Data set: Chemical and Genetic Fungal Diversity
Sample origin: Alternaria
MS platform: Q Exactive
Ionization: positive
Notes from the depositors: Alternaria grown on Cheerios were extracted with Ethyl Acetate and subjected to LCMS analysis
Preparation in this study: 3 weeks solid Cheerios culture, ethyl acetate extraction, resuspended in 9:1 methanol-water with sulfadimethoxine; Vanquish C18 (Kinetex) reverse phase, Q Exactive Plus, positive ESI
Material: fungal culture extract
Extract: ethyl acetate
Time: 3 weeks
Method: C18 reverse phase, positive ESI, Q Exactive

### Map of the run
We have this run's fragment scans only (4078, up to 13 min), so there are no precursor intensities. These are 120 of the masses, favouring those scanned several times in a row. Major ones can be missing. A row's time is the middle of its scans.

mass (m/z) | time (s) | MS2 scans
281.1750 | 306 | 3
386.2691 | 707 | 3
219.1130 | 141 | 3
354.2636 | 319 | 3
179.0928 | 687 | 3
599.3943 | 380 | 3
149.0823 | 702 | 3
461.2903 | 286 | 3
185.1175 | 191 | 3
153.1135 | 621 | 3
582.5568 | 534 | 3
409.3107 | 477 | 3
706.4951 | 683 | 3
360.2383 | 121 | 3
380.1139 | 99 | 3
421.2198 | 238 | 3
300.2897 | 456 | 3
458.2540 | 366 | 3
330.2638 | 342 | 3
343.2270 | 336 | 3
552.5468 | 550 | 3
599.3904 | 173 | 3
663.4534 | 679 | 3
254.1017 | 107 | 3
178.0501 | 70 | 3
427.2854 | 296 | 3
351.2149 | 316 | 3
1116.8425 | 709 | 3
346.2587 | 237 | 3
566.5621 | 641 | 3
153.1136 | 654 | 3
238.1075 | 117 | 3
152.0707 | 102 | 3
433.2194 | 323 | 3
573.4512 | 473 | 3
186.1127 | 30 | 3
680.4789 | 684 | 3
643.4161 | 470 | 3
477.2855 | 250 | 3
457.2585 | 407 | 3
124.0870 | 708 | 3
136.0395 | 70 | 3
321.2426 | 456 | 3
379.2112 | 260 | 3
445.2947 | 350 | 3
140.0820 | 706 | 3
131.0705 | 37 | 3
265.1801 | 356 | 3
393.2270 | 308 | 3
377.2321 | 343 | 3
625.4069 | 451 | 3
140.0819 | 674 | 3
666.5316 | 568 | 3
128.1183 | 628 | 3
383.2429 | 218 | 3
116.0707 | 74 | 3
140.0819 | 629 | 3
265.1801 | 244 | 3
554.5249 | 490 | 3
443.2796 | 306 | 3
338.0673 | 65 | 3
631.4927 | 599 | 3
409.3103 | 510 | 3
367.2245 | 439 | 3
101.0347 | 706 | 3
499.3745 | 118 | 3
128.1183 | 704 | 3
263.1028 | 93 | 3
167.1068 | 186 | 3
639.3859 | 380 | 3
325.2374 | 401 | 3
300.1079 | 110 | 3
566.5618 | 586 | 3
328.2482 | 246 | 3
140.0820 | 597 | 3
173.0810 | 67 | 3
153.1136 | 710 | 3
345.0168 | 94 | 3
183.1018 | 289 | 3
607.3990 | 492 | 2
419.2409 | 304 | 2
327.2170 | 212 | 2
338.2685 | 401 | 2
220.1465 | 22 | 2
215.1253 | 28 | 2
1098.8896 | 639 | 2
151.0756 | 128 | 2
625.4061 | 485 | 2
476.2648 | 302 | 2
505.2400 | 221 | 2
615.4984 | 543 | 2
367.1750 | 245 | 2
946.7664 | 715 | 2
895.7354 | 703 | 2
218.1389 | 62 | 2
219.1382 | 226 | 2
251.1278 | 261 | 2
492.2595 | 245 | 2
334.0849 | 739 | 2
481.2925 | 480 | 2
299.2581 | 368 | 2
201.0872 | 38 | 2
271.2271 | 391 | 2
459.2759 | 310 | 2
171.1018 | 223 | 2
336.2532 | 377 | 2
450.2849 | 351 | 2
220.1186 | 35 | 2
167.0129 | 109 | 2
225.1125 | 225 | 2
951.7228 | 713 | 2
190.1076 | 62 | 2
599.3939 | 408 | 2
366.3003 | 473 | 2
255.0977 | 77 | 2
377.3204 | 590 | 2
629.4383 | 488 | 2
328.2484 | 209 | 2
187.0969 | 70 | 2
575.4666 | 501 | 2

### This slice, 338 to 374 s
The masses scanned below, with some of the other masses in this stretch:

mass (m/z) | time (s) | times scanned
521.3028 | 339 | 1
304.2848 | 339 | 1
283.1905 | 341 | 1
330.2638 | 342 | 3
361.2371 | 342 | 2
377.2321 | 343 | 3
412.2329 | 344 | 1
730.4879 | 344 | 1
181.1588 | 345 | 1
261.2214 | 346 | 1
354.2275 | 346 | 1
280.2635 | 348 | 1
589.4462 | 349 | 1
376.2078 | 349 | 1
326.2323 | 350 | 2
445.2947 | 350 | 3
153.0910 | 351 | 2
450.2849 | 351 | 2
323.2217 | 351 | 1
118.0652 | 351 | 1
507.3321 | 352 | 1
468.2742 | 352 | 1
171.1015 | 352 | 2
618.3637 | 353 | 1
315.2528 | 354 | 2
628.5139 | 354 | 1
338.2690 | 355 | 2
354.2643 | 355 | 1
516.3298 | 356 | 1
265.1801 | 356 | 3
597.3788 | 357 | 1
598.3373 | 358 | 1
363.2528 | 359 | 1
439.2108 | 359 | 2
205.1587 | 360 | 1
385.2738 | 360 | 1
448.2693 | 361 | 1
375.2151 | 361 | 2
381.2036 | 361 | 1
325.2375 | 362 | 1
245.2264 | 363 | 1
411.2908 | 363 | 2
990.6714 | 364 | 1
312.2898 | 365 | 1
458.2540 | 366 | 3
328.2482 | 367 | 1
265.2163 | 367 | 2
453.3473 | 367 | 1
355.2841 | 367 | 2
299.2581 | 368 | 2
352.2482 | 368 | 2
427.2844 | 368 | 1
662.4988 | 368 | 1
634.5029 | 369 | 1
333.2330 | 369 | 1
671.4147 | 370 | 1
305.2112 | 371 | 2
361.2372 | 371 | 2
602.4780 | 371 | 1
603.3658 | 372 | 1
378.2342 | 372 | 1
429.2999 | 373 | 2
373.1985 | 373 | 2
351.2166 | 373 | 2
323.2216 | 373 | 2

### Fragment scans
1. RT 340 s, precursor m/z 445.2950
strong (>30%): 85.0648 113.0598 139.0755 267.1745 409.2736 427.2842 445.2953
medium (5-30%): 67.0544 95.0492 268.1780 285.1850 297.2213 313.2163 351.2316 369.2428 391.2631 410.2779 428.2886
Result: The ion is C27H41O5+. Confidence 1.00.
Fragment ions:
- 445.2953 = C27H41O5+ precursor
- 427.2842 = C27H39O4+
- 409.2736 = C27H37O3+
- 391.2631 = C27H35O2+
- 369.2428 = C24H33O3+
- 351.2316 = C24H31O2+
- 313.2163 = C21H29O2+
- 297.2213 = C21H29O+
- 285.1850 = C19H25O2+
- 267.1745 = C19H23O+
- 139.0755 = C8H11O2+
- 113.0598 = C6H9O2+
- 95.0492 = C6H7O+
- 85.0648 = C5H9O+
- 67.0544 = C5H7+

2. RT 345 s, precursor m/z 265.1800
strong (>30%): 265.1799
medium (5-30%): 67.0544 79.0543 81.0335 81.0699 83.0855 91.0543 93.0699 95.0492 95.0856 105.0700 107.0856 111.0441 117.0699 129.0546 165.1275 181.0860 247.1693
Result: The ion is C16H25O3+. Confidence 1.00.
Fragment ions:
- 265.1799 = C16H25O3+ precursor
- 247.1693 = C16H23O2+
- 181.0860 = C10H13O3+
- 165.1275 = C11H17O+
- 129.0546 = C6H9O3+
- 117.0699 = C9H9+
- 111.0441 = C6H7O2+
- 107.0856 = C8H11+
- 105.0700 = C8H9+
- 95.0856 = C7H11+
- 95.0492 = C6H7O+
- 93.0699 = C7H9+
- 91.0543 = C7H7+
- 83.0855 = C6H11+
- 81.0699 = C6H9+
- 81.0335 = C5H5O+
- 79.0543 = C6H7+
- 67.0544 = C5H7+

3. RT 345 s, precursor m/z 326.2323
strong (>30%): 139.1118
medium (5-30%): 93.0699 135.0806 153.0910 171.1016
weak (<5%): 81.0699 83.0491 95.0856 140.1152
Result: C18H32NO4+; most likely C18H28O4 as [M+NH4]+. No structure assigned. Confidence 0.98.
Fragment ions:
- 171.1016 = C9H15O3+
- 153.0910 = C9H13O2+
- 139.1118 = C9H15O+
- 135.0806 = C9H11O+
- 95.0856 = C7H11+
- 93.0699 = C7H9+
- 83.0491 = C5H7O+
- 81.0699 = C6H9+

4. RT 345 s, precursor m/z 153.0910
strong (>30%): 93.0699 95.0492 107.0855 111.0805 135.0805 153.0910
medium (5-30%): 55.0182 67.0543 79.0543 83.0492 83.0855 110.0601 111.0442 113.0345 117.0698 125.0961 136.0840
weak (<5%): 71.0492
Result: The ion is C9H13O2+. May be an in-source fragment. Confidence 1.00.
Fragment ions:
- 153.0910 = C9H13O2+ precursor
- 135.0805 = C9H11O+
- 125.0961 = C8H13O+
- 117.0698 = C9H9+
- 111.0805 = C7H11O+
- 111.0442 = C6H7O2+
- 107.0855 = C8H11+
- 95.0492 = C6H7O+
- 93.0699 = C7H9+
- 83.0855 = C6H11+
- 83.0492 = C5H7O+
- 79.0543 = C6H7+
- 71.0492 = C4H7O+
- 67.0543 = C5H7+
- 55.0182 = C3H3O+

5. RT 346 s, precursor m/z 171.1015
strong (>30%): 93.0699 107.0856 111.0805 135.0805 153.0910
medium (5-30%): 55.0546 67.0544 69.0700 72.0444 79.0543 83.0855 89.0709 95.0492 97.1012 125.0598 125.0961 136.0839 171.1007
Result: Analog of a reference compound (CC=CC(CC(=O)O)CC(=O)O); mass difference -1.9793, +CH2 -O. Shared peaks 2, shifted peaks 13. That gives C9H14O3 ([M+H]+). The link is tentative.
Fragment ions:
- 171.1007 = C9H15O3+ precursor
- 153.0910 = C9H13O2+
- 135.0805 = C9H11O+
- 125.0961 = C8H13O+
- 111.0805 = C7H11O+
- 107.0856 = C8H11+
- 95.0492 = C6H7O+
- 93.0699 = C7H9+
- 83.0855 = C6H11+
- 79.0543 = C6H7+

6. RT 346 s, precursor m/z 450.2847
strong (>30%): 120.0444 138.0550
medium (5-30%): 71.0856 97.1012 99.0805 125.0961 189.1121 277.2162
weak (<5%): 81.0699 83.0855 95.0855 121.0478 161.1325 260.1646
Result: C25H40NO6+; most likely C25H39NO6 as [M+H]+. No structure assigned. Confidence 0.95.
Fragment ions:
- 277.2162 = C18H29O2+
- 260.1646 = C16H22NO2+
- 189.1121 = C9H17O4+
- 161.1325 = C12H17+
- 138.0550 = C7H8NO2+
- 125.0961 = C8H13O+
- 120.0444 = C7H6NO+
- 99.0805 = C6H11O+
- 97.1012 = C7H13+
- 95.0855 = C7H11+
- 83.0855 = C6H11+
- 81.0699 = C6H9+
- 71.0856 = C5H11+

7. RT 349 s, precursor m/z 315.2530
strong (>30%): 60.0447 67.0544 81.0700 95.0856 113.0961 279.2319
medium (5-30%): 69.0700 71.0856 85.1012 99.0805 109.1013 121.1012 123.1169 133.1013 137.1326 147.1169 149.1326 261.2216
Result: Tentatively the lipid FA 18:1;O2 (C18H34O4, [M+H]+). Confidence 0.59.
Fragment ions:
- 279.2319 = C18H31O2+
- 261.2216 = C18H29O+
- 149.1326 = C11H17+
- 147.1169 = C11H15+
- 137.1326 = C10H17+
- 123.1169 = C9H15+
- 113.0961 = C7H13O+
- 109.1013 = C8H13+
- 99.0805 = C6H11O+
- 95.0856 = C7H11+
- 85.1012 = C6H13+
- 81.0700 = C6H9+
- 71.0856 = C5H11+
- 69.0700 = C5H9+
- 67.0544 = C5H7+

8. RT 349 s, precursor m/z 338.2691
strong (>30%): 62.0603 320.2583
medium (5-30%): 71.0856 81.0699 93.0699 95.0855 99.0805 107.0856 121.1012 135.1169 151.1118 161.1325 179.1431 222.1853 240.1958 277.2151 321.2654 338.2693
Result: Probably NAE 18:3;O, C20H35NO3, as [M+H]+. Confidence 0.82.
Fragment ions:
- 338.2693 = C20H36NO3+ precursor
- 321.2654 = C20H35NO2+•
- 320.2583 = C20H34NO2+
- 240.1958 = C14H26NO2+
- 222.1853 = C14H24NO+
- 179.1431 = C12H19O+
- 161.1325 = C12H17+
- 151.1118 = C10H15O+
- 135.1169 = C10H15+
- 107.0856 = C8H11+
- 99.0805 = C6H11O+
- 95.0855 = C7H11+
- 93.0699 = C7H9+
- 81.0699 = C6H9+
- 71.0856 = C5H11+
- 62.0603 = C2H8NO+

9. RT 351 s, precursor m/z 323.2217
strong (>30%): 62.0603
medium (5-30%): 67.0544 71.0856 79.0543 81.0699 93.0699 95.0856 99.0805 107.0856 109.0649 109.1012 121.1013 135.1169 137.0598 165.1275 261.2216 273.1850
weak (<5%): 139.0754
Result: The ion is C19H31O4+. A better scan would help confirm this. Some main peaks are unassigned, so the spectrum may be mixed.

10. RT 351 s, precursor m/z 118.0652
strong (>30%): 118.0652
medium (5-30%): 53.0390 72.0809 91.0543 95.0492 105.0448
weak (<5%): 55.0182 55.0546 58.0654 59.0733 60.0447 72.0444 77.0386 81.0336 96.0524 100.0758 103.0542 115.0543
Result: Best ion formula, uncertain: C8H8N+.

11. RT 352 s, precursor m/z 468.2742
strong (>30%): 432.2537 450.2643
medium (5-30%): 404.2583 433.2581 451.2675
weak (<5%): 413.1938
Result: Precursor ion composition C28H38NO5+; no structure assigned.
Fragment ions:
- 450.2643 = C28H36NO4+
- 432.2537 = C28H34NO3+
- 404.2583 = C27H34NO2+

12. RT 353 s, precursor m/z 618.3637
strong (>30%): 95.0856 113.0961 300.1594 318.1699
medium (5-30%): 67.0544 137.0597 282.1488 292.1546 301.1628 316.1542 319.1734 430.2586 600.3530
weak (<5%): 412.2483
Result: Best ion formula, uncertain: C34H52NO9+. Confidence 0.71.
Fragment ions:
- 600.3530 = C34H50NO8+
- 430.2586 = C25H36NO5+
- 412.2483 = C25H34NO4+
- 318.1699 = C18H24NO4+
- 316.1542 = C18H22NO4+
- 300.1594 = C18H22NO3+
- 292.1546 = C16H22NO4+
- 282.1488 = C18H20NO2+
- 137.0597 = C8H9O2+
- 113.0961 = C7H13O+
- 95.0856 = C7H11+
- 67.0544 = C5H7+

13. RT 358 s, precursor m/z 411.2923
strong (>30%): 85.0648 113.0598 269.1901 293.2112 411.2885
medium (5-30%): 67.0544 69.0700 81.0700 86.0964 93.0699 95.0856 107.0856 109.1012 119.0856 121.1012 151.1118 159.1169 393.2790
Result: Fragments with one fitting formula: 159.1169 C12H15+, 151.1118 C10H15O+, 119.0856 C9H11+, 113.0598 C6H9O2+, 109.1012 C8H13+, 107.0856 C8H11+, 95.0856 C7H11+, 93.0699 C7H9+, 86.0964 C5H12N+, 85.0648 C5H9O+, 81.0700 C6H9+, 69.0700 C5H9+, 67.0544 C5H7+. Possible markers: 86.0964 (leucine or isoleucine immonium). Formula: undetermined. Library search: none.

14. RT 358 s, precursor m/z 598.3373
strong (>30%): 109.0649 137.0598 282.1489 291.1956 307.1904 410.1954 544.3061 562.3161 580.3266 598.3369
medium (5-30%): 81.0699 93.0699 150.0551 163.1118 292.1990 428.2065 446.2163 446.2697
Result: Best ion formula, uncertain: C34H48NO8+. Confidence 0.85.
Fragment ions:
- 598.3369 = C34H48NO8+ precursor
- 580.3266 = C34H46NO7+
- 562.3161 = C34H44NO6+
- 544.3061 = C34H42NO5+
- 446.2697 = C29H36NO3+
- 446.2163 = C24H32NO7+
- 428.2065 = C24H30NO6+
- 410.1954 = C24H28NO5+
- 307.1904 = C18H27O4+
- 291.1956 = C18H27O3+
- 282.1489 = C18H20NO2+
- 163.1118 = C11H15O+
- 150.0551 = C8H8NO2+
- 137.0598 = C8H9O2+
- 109.0649 = C7H9O+
- 93.0699 = C7H9+
- 81.0699 = C6H9+

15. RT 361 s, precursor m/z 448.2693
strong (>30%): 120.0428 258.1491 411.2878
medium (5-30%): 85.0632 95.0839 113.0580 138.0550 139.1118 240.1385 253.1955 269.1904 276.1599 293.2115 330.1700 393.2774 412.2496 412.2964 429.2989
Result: The ion is C25H38NO6+. Confidence 0.97.
Fragment ions:
- 412.2496 = C25H34NO4+
- 330.1700 = C19H24NO4+
- 293.2115 = C18H29O3+
- 276.1599 = C16H22NO3+
- 269.1904 = C19H25O+
- 258.1491 = C16H20NO2+
- 253.1955 = C19H25+
- 240.1385 = C16H18NO+
- 139.1118 = C9H15O+
- 138.0550 = C7H8NO2+

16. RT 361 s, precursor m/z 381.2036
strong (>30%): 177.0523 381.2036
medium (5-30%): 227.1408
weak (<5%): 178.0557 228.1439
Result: C22H30NaO4+; most likely C22H30O4 as [M+Na]+. No structure assigned. Confidence 0.99.
Fragment ions:
- 381.2036 = C22H30NaO4+ precursor
- 227.1408 = C14H20NaO+
- 177.0523 = C8H10NaO3+

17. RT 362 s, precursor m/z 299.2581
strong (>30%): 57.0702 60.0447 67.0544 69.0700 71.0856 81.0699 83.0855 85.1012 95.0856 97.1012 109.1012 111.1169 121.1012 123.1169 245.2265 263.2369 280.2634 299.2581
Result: C18H35O3+; most likely C18H34O3 as [M+H]+. No structure assigned. Confidence 0.83. Likely class: Fatty Acyls.
Structure candidates for C18H34O3 [M+H]+, most likely first:
- 9-Oxooctadecanoic acid, CCCCCCCCCC(=O)CCCCCCCC(=O)O: 0.46
- 10-Oxooctadecanoic acid, CCCCCCCCC(=O)CCCCCCCCC(=O)O: 0.05
- FA 18:1+1O, CCCCCCCCC1OC1CCCCCCCC(=O)O: 0.04
- something else: 0.45
Fragment ions:
- 299.2581 = C18H35O3+ precursor
- 263.2369 = C18H31O+
- 245.2265 = C18H29+
- 123.1169 = C9H15+
- 111.1169 = C8H15+
- 109.1012 = C8H13+
- 97.1012 = C7H13+
- 95.0856 = C7H11+
- 85.1012 = C6H13+
- 83.0855 = C6H11+
- 81.0699 = C6H9+
- 71.0856 = C5H11+
- 69.0700 = C5H9+
- 67.0544 = C5H7+
- 57.0702 = C4H9+

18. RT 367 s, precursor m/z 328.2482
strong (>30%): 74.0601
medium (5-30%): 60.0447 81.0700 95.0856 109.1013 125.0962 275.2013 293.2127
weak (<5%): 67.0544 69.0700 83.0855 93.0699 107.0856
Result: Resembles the [M+H-H2O]+ spectrum of 3-hydroxytetradecanoyl aspartic acid (CCCCCCCCCCCC(O)CC(=O)NC(CC(=O)O)C(=O)O, m/z 342.2275); the precursor differs by +H2 -O. (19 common, 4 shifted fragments) Ion formula C18H34NO4+. The link is tentative.
Fragment ions:
- 125.0962 = C8H13O+
- 109.1013 = C8H13+
- 107.0856 = C8H11+
- 95.0856 = C7H11+
- 93.0699 = C7H9+
- 83.0855 = C6H11+
- 81.0700 = C6H9+
- 74.0601 = C3H8NO+
- 69.0700 = C5H9+
- 67.0544 = C5H7+
- 60.0447 = C2H6NO+

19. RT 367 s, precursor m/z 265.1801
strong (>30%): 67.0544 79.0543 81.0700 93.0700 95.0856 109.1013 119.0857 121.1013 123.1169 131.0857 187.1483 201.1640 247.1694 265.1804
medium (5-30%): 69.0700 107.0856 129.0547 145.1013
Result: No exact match. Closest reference: FA 20:4;O ([M+H]+ 321.2424), shifted by -56.0626 (-C4H8). 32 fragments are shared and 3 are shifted. Ion C16H25O3+, neutral C16H24O3. Suggests C4H8 fewer (shorter chain). The formula is firmer than the structure.
Fragment ions:
- 265.1804 = C16H25O3+ precursor
- 247.1694 = C16H23O2+
- 201.1640 = C15H21+
- 187.1483 = C14H19+
- 145.1013 = C11H13+
- 131.0857 = C10H11+
- 129.0547 = C6H9O3+
- 123.1169 = C9H15+
- 119.0857 = C9H11+
- 109.1013 = C8H13+
- 107.0856 = C8H11+
- 95.0856 = C7H11+
- 93.0700 = C7H9+
- 81.0700 = C6H9+
- 79.0543 = C6H7+
- 69.0700 = C5H9+
- 67.0544 = C5H7+

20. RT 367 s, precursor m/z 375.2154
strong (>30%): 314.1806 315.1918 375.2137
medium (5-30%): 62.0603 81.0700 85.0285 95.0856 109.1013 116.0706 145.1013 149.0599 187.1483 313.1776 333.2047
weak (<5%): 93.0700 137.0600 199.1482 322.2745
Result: Neutral losses: C2H2O to 333.2047. Fragments with one fitting formula: 145.1013 C11H13+, 137.0600 C8H9O2+, 116.0706 C5H10NO2+, 109.1013 C8H13+, 95.0856 C7H11+, 93.0700 C7H9+, 85.0285 C4H5O2+, 81.0700 C6H9+, 62.0603 C2H8NO+. Formula: undetermined. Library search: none.

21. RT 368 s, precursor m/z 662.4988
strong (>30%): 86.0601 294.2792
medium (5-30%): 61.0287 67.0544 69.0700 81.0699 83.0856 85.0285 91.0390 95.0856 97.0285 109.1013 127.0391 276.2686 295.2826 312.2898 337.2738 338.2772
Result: Ranked ion formulas (unconfirmed): C39H68NO7+ 0.85. If right, neutral C39H67NO7, [M+H]+. Assuming C39H68NO7+: assigned product ions: 337.2738 C21H37O3+, 312.2898 C19H38NO2+, 294.2792 C19H36NO+, 276.2686 C19H34N+, 127.0391 C6H7O3+, 109.1013 C8H13+, 97.0285 C5H5O2+, 95.0856 C7H11+, 91.0390 C3H7O3+, 86.0601 C4H8NO+, 85.0285 C4H5O2+, 83.0856 C6H11+, 81.0699 C6H9+, 69.0700 C5H9+, 67.0544 C5H7+, 61.0287 C2H5O2+. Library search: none.

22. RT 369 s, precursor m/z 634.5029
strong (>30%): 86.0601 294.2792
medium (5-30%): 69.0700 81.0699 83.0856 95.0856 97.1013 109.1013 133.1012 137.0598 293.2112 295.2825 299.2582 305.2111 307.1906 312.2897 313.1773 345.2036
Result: Best ion formula, uncertain: C38H68NO6+. This ion alone may not settle the call. Confidence 0.60.
Fragment ions:
- 312.2897 = C19H38NO2+
- 307.1906 = C18H27O4+
- 305.2111 = C19H29O3+
- 299.2582 = C18H35O3+
- 294.2792 = C19H36NO+
- 293.2112 = C18H29O3+
- 137.0598 = C8H9O2+
- 109.1013 = C8H13+
- 97.1013 = C7H13+
- 95.0856 = C7H11+
- 86.0601 = C4H8NO+
- 83.0856 = C6H11+
- 81.0699 = C6H9+
- 69.0700 = C5H9+

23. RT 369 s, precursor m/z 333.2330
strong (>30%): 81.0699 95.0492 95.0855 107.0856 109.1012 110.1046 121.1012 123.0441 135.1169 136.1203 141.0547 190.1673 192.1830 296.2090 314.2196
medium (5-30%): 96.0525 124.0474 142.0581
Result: Fragments with one fitting formula: 135.1169 C10H15+, 123.0441 C7H7O2+, 109.1012 C8H13+, 107.0856 C8H11+, 95.0855 C7H11+, 95.0492 C6H7O+, 81.0699 C6H9+. Formula: undetermined. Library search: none.

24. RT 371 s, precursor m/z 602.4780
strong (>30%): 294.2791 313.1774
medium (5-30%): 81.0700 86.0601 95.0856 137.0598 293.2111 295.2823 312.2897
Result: Fragments with one fitting formula: 95.0856 C7H11+, 86.0601 C4H8NO+, 81.0700 C6H9+. Formula: undetermined. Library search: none.

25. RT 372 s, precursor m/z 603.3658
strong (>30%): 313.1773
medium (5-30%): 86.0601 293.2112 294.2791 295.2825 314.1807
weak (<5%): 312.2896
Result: The ion is C36H52NaO6+. Confidence 0.96.
Fragment ions:
- 313.1773 = C18H26NaO3+
- 293.2112 = C18H29O3+

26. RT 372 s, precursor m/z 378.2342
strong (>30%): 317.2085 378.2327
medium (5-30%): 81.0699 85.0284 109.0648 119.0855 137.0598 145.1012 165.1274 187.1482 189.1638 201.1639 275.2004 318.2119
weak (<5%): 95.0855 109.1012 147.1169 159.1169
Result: Fragments with one fitting formula: 165.1274 C11H17O+, 159.1169 C12H15+, 147.1169 C11H15+, 145.1012 C11H13+, 119.0855 C9H11+, 109.1012 C8H13+, 109.0648 C7H9O+, 95.0855 C7H11+, 85.0284 C4H5O2+, 81.0699 C6H9+. Formula: undetermined. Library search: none.

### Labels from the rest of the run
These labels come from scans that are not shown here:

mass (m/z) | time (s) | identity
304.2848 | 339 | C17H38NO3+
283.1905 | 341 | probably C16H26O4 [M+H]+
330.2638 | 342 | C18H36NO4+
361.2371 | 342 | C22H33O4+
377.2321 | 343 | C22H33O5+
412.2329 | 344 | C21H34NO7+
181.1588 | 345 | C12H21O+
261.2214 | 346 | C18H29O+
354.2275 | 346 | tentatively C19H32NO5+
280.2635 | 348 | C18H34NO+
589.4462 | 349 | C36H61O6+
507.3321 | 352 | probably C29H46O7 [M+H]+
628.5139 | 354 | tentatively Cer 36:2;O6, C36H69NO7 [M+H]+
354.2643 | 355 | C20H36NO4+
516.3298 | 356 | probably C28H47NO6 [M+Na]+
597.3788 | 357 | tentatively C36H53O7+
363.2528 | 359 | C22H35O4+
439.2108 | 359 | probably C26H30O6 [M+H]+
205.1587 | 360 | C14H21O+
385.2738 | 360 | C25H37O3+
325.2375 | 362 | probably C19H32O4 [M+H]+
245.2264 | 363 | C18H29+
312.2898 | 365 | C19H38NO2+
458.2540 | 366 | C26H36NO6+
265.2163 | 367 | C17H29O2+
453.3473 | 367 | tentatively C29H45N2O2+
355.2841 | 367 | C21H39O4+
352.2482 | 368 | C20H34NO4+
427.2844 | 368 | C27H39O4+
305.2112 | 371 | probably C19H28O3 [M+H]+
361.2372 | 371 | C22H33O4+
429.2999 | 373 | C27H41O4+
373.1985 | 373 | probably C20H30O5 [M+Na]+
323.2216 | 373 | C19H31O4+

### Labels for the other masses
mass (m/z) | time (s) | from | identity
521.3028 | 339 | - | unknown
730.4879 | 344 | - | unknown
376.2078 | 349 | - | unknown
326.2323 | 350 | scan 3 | probably C18H28O4 [M+NH4]+
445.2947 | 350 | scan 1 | C27H41O5+
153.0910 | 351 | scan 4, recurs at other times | C9H13O2+ (perhaps background, or a peak's tail)
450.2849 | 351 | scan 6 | probably C25H39NO6 [M+H]+
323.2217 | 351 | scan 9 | probably C19H31O4+ (the spectrum may be mixed)
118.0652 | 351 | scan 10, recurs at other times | tentatively C8H8N+ (perhaps background, or a peak's tail)
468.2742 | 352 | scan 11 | C28H38NO5+
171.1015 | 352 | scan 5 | probably C9H14O3 [M+H]+
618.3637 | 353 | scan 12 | tentatively C34H52NO9+
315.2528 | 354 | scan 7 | tentatively FA 18:1;O2, C18H34O4 [M+H]+
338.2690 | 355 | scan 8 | likely NAE 18:3;O, C20H35NO3 [M+H]+
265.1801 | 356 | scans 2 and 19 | probably C16H24O3 [M+H]+
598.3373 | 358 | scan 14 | tentatively C34H48NO8+
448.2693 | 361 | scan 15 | C25H38NO6+
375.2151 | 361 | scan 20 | unknown
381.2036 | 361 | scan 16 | probably C22H30O4 [M+Na]+
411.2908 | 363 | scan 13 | unknown
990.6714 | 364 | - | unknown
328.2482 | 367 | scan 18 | C18H34NO4+
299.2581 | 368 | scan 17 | probably C18H34O3 [M+H]+
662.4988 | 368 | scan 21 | unknown
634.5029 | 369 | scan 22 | tentatively C38H68NO6+
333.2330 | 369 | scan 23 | unknown
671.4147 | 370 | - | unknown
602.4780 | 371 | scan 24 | unknown
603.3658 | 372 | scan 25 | C36H52NaO6+
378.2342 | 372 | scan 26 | unknown
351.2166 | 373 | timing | probably [M+H]+ of the molecule that gives 373.1985 (C20H30O5)

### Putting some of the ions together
- At 373 s, 2 masses probably come from one molecule, C20H30O5: 373.1985 [M+Na]+ and 351.2166 [M+H]+.